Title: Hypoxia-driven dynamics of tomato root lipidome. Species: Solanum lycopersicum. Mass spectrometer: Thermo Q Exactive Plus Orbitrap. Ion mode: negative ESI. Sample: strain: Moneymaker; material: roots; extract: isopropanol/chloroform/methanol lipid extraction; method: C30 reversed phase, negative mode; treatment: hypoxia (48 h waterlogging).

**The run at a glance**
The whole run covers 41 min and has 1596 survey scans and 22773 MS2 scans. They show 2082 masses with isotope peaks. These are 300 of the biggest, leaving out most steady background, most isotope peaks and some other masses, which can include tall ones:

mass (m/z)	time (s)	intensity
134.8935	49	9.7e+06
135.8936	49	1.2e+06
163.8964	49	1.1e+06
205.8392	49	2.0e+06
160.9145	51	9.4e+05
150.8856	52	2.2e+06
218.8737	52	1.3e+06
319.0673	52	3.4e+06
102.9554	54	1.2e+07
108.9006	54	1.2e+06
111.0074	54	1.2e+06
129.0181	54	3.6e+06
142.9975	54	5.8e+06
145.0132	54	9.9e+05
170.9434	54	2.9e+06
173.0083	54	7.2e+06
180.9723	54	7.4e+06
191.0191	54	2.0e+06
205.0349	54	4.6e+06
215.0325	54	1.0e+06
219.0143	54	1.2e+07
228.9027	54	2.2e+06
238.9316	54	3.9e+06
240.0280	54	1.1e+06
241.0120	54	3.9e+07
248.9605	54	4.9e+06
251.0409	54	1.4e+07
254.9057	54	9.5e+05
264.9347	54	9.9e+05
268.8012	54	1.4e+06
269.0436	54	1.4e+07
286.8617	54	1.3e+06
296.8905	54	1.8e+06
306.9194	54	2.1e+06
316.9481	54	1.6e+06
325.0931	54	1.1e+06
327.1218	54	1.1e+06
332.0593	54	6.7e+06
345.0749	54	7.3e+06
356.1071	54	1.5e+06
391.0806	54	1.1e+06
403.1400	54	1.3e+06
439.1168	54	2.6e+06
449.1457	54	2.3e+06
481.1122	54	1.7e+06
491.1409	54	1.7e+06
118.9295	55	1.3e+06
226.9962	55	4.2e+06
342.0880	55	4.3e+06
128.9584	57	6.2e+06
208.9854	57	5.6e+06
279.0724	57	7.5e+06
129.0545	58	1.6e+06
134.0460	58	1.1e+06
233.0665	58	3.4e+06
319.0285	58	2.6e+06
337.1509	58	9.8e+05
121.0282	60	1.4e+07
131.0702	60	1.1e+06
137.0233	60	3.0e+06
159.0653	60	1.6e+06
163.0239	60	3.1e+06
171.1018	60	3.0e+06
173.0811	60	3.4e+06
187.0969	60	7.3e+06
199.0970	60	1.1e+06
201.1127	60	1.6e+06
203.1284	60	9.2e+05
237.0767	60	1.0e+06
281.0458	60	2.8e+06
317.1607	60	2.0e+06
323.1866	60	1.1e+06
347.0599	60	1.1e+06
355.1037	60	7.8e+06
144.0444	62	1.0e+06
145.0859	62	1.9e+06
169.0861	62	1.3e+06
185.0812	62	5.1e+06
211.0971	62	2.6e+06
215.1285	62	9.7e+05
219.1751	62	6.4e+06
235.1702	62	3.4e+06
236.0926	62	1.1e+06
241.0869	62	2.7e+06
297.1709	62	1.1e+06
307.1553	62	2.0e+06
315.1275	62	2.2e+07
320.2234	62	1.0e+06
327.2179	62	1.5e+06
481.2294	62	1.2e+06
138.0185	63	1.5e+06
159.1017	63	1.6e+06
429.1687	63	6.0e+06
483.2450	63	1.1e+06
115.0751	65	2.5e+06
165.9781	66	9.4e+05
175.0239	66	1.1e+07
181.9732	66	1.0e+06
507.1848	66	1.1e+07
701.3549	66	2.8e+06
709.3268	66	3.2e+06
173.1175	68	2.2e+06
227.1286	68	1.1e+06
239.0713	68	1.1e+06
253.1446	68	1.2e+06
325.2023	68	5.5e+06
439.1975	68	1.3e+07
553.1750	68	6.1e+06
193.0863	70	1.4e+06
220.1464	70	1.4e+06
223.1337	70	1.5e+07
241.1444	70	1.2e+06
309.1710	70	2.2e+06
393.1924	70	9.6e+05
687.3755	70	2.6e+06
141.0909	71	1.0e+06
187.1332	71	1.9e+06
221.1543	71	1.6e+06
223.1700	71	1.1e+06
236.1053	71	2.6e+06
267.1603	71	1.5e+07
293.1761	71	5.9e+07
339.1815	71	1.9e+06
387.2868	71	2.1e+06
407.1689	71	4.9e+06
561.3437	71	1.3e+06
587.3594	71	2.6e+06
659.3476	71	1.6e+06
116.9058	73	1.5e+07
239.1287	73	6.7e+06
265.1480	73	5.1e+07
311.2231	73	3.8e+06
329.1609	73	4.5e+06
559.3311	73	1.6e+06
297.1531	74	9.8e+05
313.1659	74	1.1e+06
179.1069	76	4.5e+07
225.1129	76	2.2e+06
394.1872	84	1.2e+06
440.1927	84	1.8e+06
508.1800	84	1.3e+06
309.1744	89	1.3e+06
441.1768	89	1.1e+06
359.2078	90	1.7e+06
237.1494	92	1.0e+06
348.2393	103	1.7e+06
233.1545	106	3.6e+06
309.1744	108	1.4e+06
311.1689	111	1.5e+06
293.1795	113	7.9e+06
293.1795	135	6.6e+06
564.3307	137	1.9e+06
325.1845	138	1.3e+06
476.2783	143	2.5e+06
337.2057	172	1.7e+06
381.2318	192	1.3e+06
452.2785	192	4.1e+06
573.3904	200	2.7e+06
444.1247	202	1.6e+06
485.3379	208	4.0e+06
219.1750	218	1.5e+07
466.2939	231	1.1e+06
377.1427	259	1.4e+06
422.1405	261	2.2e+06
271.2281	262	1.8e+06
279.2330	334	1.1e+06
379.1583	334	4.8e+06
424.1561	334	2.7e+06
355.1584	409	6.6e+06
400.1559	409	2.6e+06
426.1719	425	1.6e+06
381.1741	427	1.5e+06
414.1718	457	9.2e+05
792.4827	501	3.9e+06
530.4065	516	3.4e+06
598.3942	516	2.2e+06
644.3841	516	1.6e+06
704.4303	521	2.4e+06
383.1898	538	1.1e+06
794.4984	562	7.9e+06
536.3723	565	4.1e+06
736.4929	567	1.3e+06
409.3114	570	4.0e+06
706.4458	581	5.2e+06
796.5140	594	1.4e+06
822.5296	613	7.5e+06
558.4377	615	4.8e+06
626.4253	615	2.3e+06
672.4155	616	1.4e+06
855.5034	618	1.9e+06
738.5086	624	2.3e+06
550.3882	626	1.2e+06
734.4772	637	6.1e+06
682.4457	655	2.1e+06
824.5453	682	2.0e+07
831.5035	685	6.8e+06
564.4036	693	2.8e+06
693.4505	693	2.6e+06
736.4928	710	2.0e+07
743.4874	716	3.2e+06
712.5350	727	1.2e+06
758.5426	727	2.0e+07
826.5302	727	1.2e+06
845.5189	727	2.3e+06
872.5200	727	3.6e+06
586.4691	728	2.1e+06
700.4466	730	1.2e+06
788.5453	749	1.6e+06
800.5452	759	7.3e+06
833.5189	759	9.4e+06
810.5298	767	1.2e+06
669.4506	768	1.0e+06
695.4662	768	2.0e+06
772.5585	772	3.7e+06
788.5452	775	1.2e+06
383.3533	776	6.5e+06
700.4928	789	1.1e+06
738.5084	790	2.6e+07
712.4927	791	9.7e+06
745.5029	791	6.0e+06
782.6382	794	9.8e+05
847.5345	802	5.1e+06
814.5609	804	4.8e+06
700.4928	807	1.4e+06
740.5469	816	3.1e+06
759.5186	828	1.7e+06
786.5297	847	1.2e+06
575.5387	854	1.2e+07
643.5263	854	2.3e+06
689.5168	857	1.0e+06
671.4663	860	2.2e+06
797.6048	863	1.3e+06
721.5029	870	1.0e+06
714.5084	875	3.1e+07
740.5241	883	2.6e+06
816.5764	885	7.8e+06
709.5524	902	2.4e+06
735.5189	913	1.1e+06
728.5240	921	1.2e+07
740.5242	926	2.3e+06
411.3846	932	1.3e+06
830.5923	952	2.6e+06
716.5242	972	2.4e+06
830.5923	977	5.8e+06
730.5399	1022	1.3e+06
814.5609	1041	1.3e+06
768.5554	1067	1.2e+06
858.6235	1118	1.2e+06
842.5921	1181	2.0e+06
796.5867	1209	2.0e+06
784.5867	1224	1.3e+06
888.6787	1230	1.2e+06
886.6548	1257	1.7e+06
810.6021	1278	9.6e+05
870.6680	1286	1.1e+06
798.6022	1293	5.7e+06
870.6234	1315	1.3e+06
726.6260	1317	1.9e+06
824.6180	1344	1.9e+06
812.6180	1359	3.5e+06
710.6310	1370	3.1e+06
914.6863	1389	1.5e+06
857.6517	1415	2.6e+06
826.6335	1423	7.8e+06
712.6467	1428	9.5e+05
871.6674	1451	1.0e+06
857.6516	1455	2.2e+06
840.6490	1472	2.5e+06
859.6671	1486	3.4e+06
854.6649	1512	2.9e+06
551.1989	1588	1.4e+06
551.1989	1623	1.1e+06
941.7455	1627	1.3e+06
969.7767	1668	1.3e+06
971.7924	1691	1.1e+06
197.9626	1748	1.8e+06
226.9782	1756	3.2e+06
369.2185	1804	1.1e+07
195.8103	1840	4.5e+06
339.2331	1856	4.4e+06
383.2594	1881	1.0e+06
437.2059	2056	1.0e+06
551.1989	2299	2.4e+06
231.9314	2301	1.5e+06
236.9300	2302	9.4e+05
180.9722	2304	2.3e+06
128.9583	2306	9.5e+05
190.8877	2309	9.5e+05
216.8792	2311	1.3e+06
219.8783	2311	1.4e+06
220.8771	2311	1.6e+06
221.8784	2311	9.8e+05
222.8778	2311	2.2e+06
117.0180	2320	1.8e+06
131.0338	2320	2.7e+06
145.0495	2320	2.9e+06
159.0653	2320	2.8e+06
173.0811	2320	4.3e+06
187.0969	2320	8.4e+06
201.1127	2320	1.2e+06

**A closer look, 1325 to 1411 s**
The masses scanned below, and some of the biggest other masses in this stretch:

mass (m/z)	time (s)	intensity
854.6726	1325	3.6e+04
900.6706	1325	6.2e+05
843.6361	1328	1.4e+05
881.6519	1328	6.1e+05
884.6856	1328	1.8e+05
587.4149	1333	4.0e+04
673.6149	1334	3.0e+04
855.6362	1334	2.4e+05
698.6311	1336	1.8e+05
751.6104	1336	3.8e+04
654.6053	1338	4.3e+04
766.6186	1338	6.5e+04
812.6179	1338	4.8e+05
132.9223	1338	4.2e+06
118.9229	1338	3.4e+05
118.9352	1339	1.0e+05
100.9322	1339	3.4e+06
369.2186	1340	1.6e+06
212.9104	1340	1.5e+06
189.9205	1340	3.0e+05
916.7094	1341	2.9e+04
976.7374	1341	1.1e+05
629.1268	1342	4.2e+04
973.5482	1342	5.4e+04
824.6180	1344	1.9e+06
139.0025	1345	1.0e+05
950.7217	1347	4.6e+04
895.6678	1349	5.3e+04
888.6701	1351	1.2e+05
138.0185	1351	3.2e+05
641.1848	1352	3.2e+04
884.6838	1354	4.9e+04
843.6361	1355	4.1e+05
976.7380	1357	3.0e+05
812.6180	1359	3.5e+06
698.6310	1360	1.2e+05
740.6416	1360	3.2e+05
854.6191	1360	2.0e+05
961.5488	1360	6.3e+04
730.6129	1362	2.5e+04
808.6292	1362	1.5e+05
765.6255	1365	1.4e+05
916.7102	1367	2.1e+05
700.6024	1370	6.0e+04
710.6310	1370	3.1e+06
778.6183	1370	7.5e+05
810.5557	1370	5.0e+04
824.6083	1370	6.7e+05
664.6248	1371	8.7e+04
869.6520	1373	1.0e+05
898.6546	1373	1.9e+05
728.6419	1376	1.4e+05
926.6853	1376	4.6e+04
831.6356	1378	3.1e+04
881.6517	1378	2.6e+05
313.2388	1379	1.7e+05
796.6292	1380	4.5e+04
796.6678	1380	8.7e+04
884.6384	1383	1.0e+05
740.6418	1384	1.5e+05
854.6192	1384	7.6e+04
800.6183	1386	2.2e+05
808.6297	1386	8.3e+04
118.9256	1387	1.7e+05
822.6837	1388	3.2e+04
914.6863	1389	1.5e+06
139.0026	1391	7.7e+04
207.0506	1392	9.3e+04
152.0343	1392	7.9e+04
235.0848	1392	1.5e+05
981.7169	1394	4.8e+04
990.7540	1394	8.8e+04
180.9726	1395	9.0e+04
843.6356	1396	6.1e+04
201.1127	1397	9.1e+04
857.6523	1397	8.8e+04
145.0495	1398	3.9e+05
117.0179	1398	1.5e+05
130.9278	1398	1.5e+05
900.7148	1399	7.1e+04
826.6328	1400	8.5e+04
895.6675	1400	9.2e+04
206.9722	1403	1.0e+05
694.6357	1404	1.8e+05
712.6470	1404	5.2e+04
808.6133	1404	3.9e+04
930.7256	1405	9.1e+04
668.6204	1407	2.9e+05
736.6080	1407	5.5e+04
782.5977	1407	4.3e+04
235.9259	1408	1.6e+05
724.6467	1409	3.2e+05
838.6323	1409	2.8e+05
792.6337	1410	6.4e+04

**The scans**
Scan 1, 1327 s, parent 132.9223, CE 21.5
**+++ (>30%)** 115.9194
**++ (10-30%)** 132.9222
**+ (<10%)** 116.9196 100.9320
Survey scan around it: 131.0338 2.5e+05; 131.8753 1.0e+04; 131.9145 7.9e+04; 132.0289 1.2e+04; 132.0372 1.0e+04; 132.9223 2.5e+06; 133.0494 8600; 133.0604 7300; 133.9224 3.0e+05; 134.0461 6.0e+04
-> Reads as inorganic or metal-containing ion. A better scan would help confirm this.

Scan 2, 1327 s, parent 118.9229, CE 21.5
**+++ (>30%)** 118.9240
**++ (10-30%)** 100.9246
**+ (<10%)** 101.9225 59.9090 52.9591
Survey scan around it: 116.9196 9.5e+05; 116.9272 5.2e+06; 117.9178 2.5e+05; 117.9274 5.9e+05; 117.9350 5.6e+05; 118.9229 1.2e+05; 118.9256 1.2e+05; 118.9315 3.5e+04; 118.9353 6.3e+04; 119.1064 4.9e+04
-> Reads as inorganic or metal-containing ion. The spectrum may be mixed.

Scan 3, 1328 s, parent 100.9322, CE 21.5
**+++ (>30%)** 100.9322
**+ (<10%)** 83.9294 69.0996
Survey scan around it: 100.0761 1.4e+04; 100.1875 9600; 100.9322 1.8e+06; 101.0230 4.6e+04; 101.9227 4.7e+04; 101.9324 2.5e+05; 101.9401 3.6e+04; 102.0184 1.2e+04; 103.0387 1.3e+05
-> Reads as inorganic or metal-containing ion. A better scan would help confirm this.

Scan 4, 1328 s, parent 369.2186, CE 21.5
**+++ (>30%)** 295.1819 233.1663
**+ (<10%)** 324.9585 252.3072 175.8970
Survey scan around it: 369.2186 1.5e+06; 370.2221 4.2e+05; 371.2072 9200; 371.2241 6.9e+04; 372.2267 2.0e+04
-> Best ion formula, uncertain: C22H29N2O3-.
Peaks: 233.1663 C14H21N2O-; 295.1819 C19H23N2O- (C3H6O2 lost)

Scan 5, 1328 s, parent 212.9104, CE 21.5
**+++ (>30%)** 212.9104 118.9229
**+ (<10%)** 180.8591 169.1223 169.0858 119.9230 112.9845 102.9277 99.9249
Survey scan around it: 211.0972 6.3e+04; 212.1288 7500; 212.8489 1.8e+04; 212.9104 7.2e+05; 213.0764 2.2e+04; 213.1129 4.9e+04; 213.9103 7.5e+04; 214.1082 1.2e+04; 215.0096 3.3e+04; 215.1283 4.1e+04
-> Reads as inorganic or metal-containing ion.

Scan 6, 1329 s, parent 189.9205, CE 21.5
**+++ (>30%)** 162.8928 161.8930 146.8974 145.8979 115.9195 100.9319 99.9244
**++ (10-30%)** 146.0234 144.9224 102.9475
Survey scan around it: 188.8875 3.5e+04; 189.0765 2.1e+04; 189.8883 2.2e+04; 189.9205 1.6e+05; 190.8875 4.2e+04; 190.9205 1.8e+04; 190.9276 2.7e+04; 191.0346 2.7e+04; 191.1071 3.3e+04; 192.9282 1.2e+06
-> Reads as inorganic or metal-containing ion.

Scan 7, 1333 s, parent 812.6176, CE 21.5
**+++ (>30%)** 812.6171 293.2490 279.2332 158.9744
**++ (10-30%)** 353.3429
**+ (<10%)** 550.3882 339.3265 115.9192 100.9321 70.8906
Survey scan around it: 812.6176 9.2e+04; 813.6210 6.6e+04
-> Ion formula C46H87NO8P-; adduct and structure open. Likely class: Glycerophospholipids.
Peaks: 279.2332 C18H31O2-; 293.2490 C19H33O2-; 339.3265 C22H43O2-; 353.3429 C23H45O2-; 550.3882 C28H57NO7P-; 812.6171 C46H87NO8P- (precursor)

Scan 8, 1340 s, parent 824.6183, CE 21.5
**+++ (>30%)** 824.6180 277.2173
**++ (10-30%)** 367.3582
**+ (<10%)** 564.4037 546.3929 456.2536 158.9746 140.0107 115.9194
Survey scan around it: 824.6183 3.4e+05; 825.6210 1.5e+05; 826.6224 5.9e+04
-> Level 3: PE 18:3_24:0 | C47H88NO8P | [M-H]-.
Peaks: 277.2173 C18H29O2-; 367.3582 C24H47O2-; 564.4037 C29H59NO7P-; 824.6180 C47H87NO8P- (precursor)

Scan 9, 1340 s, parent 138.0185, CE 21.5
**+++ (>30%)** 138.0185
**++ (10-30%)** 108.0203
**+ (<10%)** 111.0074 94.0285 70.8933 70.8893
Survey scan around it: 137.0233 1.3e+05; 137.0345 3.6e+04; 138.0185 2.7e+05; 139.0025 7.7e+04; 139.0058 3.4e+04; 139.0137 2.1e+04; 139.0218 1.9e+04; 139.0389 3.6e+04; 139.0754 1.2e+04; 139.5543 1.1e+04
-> Reads as inorganic or metal-containing ion. A better scan would help confirm this.

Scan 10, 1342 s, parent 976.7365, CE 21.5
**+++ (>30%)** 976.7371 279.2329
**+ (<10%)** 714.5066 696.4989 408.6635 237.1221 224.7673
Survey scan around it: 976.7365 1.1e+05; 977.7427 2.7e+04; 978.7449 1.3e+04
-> C57H103NO9P-; most likely C57H104NO9P as [M-H]-. No structure assigned. Likely class: Glycerophospholipids.
Peaks: 279.2329 C18H31O2-; 696.4989 C39H71NO7P-; 714.5066 C39H73NO8P-; 976.7371 C57H103NO9P- (precursor)

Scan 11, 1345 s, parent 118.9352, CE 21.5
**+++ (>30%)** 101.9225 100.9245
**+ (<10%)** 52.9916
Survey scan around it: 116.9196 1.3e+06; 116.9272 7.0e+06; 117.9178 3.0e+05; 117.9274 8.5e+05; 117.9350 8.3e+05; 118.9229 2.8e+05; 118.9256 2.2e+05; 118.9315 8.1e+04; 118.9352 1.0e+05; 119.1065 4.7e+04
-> Reads as inorganic or metal-containing ion. The spectrum may be mixed.

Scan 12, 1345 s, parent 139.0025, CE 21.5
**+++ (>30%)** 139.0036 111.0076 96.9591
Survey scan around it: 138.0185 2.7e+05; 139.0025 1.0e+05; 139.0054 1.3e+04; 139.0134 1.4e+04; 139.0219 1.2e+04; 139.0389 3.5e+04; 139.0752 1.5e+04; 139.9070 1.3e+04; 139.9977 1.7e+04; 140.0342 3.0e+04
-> Reads as inorganic or metal-containing ion. A better scan would help confirm this.

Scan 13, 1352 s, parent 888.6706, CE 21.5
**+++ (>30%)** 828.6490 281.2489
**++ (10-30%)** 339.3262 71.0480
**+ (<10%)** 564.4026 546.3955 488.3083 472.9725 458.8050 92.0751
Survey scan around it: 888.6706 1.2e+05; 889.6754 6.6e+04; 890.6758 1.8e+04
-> The fragments point to phosphatidylcholine: PC 18:1_22:0, C48H94NO8P, [M+HCOO]-. Double-bond positions are not determined.
Peaks: 281.2489 C18H33O2-; 339.3262 C22H43O2-; 564.4026 C29H59NO7P-; 828.6490 C47H91NO8P- (C2H4O2 lost)

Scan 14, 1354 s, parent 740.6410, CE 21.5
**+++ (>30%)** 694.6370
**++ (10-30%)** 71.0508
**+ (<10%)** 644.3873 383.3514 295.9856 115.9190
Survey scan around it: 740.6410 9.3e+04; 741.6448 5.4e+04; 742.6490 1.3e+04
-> Ion formula C44H86NO7-; adduct and structure open. Likely class: Sphingolipids.
Peaks: 71.0508 C4H7O-; 694.6370 C43H84NO5- (CH2O2 lost)

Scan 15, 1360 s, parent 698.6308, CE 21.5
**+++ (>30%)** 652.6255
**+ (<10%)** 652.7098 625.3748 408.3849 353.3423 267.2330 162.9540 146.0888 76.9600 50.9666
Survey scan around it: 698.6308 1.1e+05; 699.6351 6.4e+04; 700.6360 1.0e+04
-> Ion formula C42H84NO6-; adduct and structure open.
Peaks: 353.3423 C23H45O2-; 408.3849 C26H50NO2-; 652.6255 C41H82NO4- (CH2O2 lost)

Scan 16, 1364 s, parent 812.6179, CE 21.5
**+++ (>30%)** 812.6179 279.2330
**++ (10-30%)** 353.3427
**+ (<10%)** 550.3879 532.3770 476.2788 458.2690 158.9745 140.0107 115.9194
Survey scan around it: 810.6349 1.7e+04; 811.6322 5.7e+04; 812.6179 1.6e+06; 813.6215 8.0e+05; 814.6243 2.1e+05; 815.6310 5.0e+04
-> Lipid: PE 18:2_23:0 (C46H88NO8P, [M-H]-).
Peaks: 279.2330 C18H31O2-; 353.3427 C23H45O2-; 550.3879 C28H57NO7P-; 812.6179 C46H87NO8P- (precursor)

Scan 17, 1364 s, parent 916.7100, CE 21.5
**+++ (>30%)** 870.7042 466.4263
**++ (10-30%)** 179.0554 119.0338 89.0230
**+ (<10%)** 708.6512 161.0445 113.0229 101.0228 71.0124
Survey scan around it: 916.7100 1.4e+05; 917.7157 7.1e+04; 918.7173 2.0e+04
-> Ion formula C51H98NO12-; adduct and structure open. Likely class: Sphingolipids.
Peaks: 179.0554 C6H11O6-; 466.4263 C29H56NO3-; 708.6512 C44H86NO5-; 870.7042 C50H96NO10- (CH2O2 lost)

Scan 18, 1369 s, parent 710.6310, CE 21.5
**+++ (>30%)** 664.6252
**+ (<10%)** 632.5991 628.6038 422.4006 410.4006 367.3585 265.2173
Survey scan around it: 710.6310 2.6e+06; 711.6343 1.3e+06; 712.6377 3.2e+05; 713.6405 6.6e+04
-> Ion formula C43H84NO6-; adduct and structure open. Likely class: Sphingolipids.
Peaks: 367.3585 C24H47O2-; 410.4006 C26H52NO2-; 422.4006 C27H52NO2-; 664.6252 C42H82NO4- (CH2O2 lost)

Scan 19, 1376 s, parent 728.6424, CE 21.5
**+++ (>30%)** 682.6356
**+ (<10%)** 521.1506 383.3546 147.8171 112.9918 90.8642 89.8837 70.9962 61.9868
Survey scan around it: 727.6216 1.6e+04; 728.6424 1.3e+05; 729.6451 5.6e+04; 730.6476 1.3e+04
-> Ion formula C43H86NO7-; adduct and structure open. Likely class: Sphingolipids.
Peaks: 682.6356 C42H84NO5- (CH2O2 lost)

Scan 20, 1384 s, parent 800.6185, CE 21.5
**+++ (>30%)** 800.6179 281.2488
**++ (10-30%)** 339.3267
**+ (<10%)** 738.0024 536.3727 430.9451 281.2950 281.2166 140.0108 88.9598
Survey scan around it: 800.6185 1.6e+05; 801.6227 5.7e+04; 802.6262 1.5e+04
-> Lipid: PE 18:1_22:0 (C45H88NO8P, [M-H]-).
Peaks: 281.2488 C18H33O2-; 339.3267 C22H43O2-; 536.3727 C27H55NO7P-; 800.6179 C45H87NO8P- (precursor)

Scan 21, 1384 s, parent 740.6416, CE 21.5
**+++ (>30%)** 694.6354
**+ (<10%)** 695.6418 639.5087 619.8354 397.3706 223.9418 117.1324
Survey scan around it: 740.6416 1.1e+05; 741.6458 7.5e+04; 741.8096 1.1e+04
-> Ion formula C44H86NO7-; adduct and structure open. Likely class: Sphingolipids.
Peaks: 694.6354 C43H84NO5- (CH2O2 lost)

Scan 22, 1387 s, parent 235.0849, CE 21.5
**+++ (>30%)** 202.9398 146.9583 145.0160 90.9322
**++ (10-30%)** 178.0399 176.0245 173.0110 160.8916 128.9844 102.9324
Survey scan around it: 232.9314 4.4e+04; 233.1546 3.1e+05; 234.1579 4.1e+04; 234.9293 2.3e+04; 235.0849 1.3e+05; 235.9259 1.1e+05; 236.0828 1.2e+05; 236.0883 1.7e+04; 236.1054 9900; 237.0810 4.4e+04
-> Reads as inorganic or metal-containing ion. A better scan would help confirm this.

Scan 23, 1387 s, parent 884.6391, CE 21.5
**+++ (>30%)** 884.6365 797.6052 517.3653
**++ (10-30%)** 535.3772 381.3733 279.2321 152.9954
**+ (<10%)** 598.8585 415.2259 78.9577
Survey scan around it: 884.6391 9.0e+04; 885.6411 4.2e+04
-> [M-H]- of PS 18:2_25:0, C49H92NO10P (rule-based lipid annotation).
Peaks: 152.9954 C3H6O5P-; 279.2321 C18H31O2-; 381.3733 C25H49O2-; 415.2259 C21H36O6P-; 517.3653 C28H54O6P-; 535.3772 C28H56O7P-; 797.6052 C46H86O8P- (C3H5NO2 lost); 884.6365 C49H91NO10P- (precursor)

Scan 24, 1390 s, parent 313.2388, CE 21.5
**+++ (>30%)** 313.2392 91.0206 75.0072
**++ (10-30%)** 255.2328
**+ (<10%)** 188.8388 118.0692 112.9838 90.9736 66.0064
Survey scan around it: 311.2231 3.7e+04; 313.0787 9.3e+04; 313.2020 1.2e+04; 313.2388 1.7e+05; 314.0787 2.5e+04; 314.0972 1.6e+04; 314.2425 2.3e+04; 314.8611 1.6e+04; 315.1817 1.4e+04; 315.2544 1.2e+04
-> C18H33O4-; most likely C18H34O4 as [M-H]-. No structure assigned. Some main peaks are unassigned, so the spectrum may be mixed.

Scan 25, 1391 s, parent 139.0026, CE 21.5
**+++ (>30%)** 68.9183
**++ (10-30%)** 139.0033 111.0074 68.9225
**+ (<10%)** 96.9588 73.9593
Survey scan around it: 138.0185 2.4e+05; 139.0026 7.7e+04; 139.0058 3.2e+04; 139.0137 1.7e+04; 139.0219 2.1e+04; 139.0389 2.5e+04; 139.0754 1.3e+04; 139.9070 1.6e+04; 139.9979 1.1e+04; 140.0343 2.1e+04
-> Reads as inorganic or metal-containing ion. The spectrum may be mixed.

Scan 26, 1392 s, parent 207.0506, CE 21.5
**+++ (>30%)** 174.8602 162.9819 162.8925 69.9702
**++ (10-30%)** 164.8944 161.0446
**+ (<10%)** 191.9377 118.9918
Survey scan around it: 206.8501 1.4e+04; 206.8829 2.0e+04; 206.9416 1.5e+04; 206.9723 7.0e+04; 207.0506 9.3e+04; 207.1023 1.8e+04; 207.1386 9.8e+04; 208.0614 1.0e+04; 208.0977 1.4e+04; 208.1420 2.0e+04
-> Reads as inorganic or metal-containing ion. The spectrum may be mixed.

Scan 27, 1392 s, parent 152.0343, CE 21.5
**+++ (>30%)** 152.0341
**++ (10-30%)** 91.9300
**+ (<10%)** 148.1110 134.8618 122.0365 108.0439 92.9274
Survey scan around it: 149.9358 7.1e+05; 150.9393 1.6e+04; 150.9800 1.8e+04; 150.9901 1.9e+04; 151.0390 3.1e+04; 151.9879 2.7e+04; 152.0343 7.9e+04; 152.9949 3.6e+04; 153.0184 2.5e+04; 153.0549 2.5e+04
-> Reads as inorganic or metal-containing ion. A better scan would help confirm this.

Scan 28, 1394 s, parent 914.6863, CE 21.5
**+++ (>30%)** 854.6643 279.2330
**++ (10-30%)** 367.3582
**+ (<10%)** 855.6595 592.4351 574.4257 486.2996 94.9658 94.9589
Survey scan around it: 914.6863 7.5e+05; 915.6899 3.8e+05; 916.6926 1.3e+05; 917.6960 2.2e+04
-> Level 3: PC 18:2_24:0 | C50H96NO8P | [M+HCOO]-.
Peaks: 279.2330 C18H31O2-; 367.3582 C24H47O2-; 592.4351 C31H63NO7P-; 854.6643 C49H93NO8P- (C2H4O2 lost)

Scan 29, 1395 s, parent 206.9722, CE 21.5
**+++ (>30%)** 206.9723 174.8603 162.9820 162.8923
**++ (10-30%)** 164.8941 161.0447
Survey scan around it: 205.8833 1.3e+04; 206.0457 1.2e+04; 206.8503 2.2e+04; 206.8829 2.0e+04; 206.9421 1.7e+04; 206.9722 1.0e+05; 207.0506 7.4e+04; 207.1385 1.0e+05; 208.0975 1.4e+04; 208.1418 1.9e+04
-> Reads as inorganic or metal-containing ion. The spectrum may be mixed.

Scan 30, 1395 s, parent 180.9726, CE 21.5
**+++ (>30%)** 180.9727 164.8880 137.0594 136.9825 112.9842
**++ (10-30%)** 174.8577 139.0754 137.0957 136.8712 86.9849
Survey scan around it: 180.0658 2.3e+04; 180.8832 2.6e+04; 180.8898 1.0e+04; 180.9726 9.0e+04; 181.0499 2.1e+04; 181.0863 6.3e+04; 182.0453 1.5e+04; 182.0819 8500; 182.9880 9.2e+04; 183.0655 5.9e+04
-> Reads as inorganic or metal-containing ion. The spectrum may be mixed.

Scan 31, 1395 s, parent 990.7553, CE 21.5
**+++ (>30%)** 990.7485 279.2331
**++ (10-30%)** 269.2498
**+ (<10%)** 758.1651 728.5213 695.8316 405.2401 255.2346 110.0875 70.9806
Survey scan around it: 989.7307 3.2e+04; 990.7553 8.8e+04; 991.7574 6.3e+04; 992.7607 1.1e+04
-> C58H105NO9P-; most likely C58H106NO9P as [M-H]-. No structure assigned.
Peaks: 279.2331 C18H31O2-; 405.2401 C20H38O6P-; 728.5213 C40H75NO8P-; 990.7485 C58H105NO9P- (precursor)

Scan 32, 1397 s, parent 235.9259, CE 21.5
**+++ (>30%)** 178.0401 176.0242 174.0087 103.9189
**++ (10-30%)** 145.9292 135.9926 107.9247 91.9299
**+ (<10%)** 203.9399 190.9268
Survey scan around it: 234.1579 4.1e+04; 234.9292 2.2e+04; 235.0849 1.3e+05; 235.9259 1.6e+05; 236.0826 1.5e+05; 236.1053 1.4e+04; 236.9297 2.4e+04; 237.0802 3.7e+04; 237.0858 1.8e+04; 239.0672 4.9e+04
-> Reads as inorganic or metal-containing ion. A better scan would help confirm this. The spectrum may be mixed.

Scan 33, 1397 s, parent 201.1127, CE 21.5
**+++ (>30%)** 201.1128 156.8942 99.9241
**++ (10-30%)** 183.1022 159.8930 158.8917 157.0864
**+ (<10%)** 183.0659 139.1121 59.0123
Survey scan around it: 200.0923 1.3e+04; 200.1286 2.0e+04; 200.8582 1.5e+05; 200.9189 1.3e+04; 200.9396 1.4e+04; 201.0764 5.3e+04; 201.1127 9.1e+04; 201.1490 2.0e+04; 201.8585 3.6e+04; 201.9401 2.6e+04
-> Best ion formula, uncertain: C10H17O4-. A better scan would help confirm this. The spectrum may be mixed.

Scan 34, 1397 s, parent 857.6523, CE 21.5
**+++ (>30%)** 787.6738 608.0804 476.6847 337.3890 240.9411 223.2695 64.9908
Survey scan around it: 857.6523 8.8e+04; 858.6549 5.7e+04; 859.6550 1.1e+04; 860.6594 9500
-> Best ion formula, uncertain: C52H89O9-. A better scan would help confirm this. Some main peaks are unassigned, so the spectrum may be mixed.

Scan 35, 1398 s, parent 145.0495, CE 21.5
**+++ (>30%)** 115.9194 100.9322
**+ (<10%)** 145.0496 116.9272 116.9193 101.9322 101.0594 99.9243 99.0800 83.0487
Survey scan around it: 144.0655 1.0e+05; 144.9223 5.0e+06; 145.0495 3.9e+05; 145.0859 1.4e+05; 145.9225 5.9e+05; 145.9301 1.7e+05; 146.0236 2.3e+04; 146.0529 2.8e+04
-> Reads as inorganic or metal-containing ion. The spectrum may be mixed.

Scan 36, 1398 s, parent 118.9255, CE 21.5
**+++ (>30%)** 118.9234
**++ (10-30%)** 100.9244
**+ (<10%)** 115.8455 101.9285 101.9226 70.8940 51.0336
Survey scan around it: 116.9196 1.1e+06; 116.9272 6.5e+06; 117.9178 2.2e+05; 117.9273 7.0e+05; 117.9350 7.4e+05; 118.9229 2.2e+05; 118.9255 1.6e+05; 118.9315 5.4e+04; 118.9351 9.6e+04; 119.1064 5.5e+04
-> Reads as inorganic or metal-containing ion. The spectrum may be mixed.

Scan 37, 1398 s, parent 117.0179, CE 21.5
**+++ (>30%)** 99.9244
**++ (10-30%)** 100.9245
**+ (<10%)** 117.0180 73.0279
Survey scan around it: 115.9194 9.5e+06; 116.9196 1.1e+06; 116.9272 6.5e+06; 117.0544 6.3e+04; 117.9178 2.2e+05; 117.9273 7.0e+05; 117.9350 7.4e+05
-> Reads as inorganic or metal-containing ion. The spectrum may be mixed.

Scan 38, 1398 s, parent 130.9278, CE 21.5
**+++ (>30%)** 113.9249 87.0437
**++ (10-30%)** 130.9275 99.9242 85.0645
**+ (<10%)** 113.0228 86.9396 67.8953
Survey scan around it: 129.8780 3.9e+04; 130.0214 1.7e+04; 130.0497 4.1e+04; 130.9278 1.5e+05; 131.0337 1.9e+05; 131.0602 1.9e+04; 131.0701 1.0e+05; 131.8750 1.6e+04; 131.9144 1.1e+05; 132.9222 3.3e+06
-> Reads as inorganic or metal-containing ion. The spectrum may be mixed.

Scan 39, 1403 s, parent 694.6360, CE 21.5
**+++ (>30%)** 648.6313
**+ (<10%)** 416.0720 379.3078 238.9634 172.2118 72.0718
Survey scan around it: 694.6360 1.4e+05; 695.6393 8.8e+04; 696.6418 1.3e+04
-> Ion formula C43H84NO5-; adduct and structure open. Likely class: Sphingolipids.
Peaks: 648.6313 C42H82NO3- (CH2O2 lost)

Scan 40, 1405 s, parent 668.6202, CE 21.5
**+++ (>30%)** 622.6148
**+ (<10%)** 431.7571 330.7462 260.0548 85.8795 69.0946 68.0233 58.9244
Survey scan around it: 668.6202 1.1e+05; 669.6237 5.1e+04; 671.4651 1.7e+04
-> Ion formula C41H82NO5-; adduct and structure open.
Peaks: 622.6148 C40H80NO3- (CH2O2 lost)

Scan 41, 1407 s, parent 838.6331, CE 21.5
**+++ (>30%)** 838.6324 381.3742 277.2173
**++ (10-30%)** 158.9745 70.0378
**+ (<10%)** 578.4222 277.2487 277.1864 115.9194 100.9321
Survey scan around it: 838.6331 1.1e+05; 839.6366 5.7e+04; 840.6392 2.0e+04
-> Level 3: PE 18:3_25:0 | C48H90NO8P | [M-H]-.
Peaks: 277.2173 C18H29O2-; 381.3742 C25H49O2-; 838.6324 C48H89NO8P- (precursor)

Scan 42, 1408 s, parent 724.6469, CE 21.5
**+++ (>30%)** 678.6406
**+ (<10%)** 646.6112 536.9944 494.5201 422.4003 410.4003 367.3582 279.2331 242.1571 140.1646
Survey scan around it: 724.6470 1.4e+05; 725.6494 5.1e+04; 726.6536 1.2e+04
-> Ion formula C44H86NO6-; adduct and structure open.
Peaks: 367.3582 C24H47O2-; 422.4003 C27H52NO2-; 678.6406 C43H84NO4- (CH2O2 lost)

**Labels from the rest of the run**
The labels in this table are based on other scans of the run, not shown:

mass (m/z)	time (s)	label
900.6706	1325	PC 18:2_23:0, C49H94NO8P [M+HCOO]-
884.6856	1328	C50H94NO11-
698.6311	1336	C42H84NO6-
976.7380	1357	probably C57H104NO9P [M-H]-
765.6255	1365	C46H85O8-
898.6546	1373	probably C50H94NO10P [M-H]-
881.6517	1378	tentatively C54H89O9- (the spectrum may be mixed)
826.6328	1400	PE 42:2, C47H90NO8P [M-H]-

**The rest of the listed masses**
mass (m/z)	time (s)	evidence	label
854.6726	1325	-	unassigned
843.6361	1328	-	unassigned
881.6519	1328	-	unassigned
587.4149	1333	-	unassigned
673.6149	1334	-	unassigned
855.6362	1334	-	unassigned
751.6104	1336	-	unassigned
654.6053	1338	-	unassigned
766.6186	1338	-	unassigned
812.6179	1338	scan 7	C46H87NO8P-
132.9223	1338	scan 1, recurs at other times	probably an inorganic or metal-containing ion (perhaps background, or a peak's tail)
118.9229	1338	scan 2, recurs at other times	probably an inorganic or metal-containing ion (perhaps background, or a peak's tail)
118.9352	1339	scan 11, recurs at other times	probably an inorganic or metal-containing ion (perhaps background, or a peak's tail)
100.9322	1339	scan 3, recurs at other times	probably an inorganic or metal-containing ion (perhaps background, or a peak's tail)
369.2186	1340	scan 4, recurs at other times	tentatively C22H29N2O3- (perhaps background, or a peak's tail)
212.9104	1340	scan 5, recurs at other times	probably an inorganic or metal-containing ion (perhaps background, or a peak's tail)
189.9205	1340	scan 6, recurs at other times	probably an inorganic or metal-containing ion (perhaps background, or a peak's tail)
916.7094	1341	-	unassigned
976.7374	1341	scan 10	probably C57H104NO9P [M-H]-
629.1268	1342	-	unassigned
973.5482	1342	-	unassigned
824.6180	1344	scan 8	PE 18:3_24:0, C47H88NO8P [M-H]-
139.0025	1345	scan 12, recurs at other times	probably an inorganic or metal-containing ion (perhaps background, or a peak's tail)
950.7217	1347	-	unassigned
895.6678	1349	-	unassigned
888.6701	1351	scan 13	PC 18:1_22:0, C48H94NO8P [M+HCOO]-
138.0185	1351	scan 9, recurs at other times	probably an inorganic or metal-containing ion (perhaps background, or a peak's tail)
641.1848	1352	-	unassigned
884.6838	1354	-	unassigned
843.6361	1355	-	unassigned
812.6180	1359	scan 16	PE 18:2_23:0, C46H88NO8P [M-H]-
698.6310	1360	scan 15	C42H84NO6-
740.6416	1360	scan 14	C44H86NO7-, which with 730.6129 and 808.6292 fits [M+HCOO]- of C43H85NO5
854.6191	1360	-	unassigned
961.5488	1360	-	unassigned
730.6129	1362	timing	probably [M+Cl]- of the molecule that gives 740.6416 (C43H85NO5)
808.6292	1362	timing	probably [M+HCOO+HCOONa]- of the molecule that gives 740.6416 (C43H85NO5)
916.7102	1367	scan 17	C51H98NO12-
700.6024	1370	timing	probably [M+Cl]- of the molecule that gives 710.6310 (C42H83NO4)
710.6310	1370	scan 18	C43H84NO6-, which with 664.6248, 700.6024 and 778.6183 fits [M+HCOO]- of C42H83NO4
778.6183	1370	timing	probably [M+HCOO+HCOONa]- of the molecule that gives 710.6310 (C42H83NO4)
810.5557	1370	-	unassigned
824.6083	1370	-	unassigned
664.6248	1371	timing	probably [M-H]- of the molecule that gives 710.6310 (C42H83NO4)
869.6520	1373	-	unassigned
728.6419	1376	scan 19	C43H86NO7-
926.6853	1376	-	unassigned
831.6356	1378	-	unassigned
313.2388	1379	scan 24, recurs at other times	probably C18H34O4 [M-H]- (the spectrum may be mixed) (perhaps background, or a peak's tail)
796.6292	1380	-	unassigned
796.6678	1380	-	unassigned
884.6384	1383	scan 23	PS 18:2_25:0, C49H92NO10P [M-H]-
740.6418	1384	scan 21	C44H86NO7-
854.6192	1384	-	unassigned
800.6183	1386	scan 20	PE 18:1_22:0, C45H88NO8P [M-H]-
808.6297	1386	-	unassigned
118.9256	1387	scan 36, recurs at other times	probably an inorganic or metal-containing ion (perhaps background, or a peak's tail)
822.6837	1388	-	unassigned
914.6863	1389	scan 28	PC 18:2_24:0, C50H96NO8P [M+HCOO]-
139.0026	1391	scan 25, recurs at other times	probably an inorganic or metal-containing ion (perhaps background, or a peak's tail)
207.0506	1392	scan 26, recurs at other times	probably an inorganic or metal-containing ion (perhaps background, or a peak's tail)
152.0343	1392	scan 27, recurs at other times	probably an inorganic or metal-containing ion (perhaps background, or a peak's tail)
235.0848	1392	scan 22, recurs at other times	probably an inorganic or metal-containing ion (perhaps background, or a peak's tail)
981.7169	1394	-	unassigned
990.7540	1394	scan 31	probably C58H106NO9P [M-H]-
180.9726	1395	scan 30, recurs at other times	probably an inorganic or metal-containing ion (perhaps background, or a peak's tail)
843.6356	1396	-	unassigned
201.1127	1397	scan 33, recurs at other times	tentatively C10H17O4- (the spectrum may be mixed) (perhaps background, or a peak's tail)
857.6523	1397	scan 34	tentatively C52H89O9- (the spectrum may be mixed)
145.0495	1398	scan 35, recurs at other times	probably an inorganic or metal-containing ion (perhaps background, or a peak's tail)
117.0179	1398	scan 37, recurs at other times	probably an inorganic or metal-containing ion (perhaps background, or a peak's tail)
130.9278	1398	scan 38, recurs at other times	probably an inorganic or metal-containing ion (perhaps background, or a peak's tail)
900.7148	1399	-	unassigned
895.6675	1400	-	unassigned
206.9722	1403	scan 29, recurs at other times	probably an inorganic or metal-containing ion (perhaps background, or a peak's tail)
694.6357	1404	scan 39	C43H84NO5-
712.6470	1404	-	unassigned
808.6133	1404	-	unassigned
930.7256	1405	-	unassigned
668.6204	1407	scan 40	C41H82NO5-
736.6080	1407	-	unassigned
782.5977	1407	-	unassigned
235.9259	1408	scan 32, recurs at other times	probably an inorganic or metal-containing ion (perhaps background, or a peak's tail)
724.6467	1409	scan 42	C44H86NO6-
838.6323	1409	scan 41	PE 18:3_25:0, C48H90NO8P [M-H]-
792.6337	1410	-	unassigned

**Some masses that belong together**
- At 1360 s, 3 masses probably come from one molecule, C43H85NO5: 740.6416 [M+HCOO]-, 730.6129 [M+Cl]- and 808.6292 [M+HCOO+HCOONa]-.
- At 1370 s, 4 masses probably come from one molecule, C42H83NO4: 710.6310 [M+HCOO]-, 664.6248 [M-H]-, 700.6024 [M+Cl]- and 778.6183 [M+HCOO+HCOONa]-.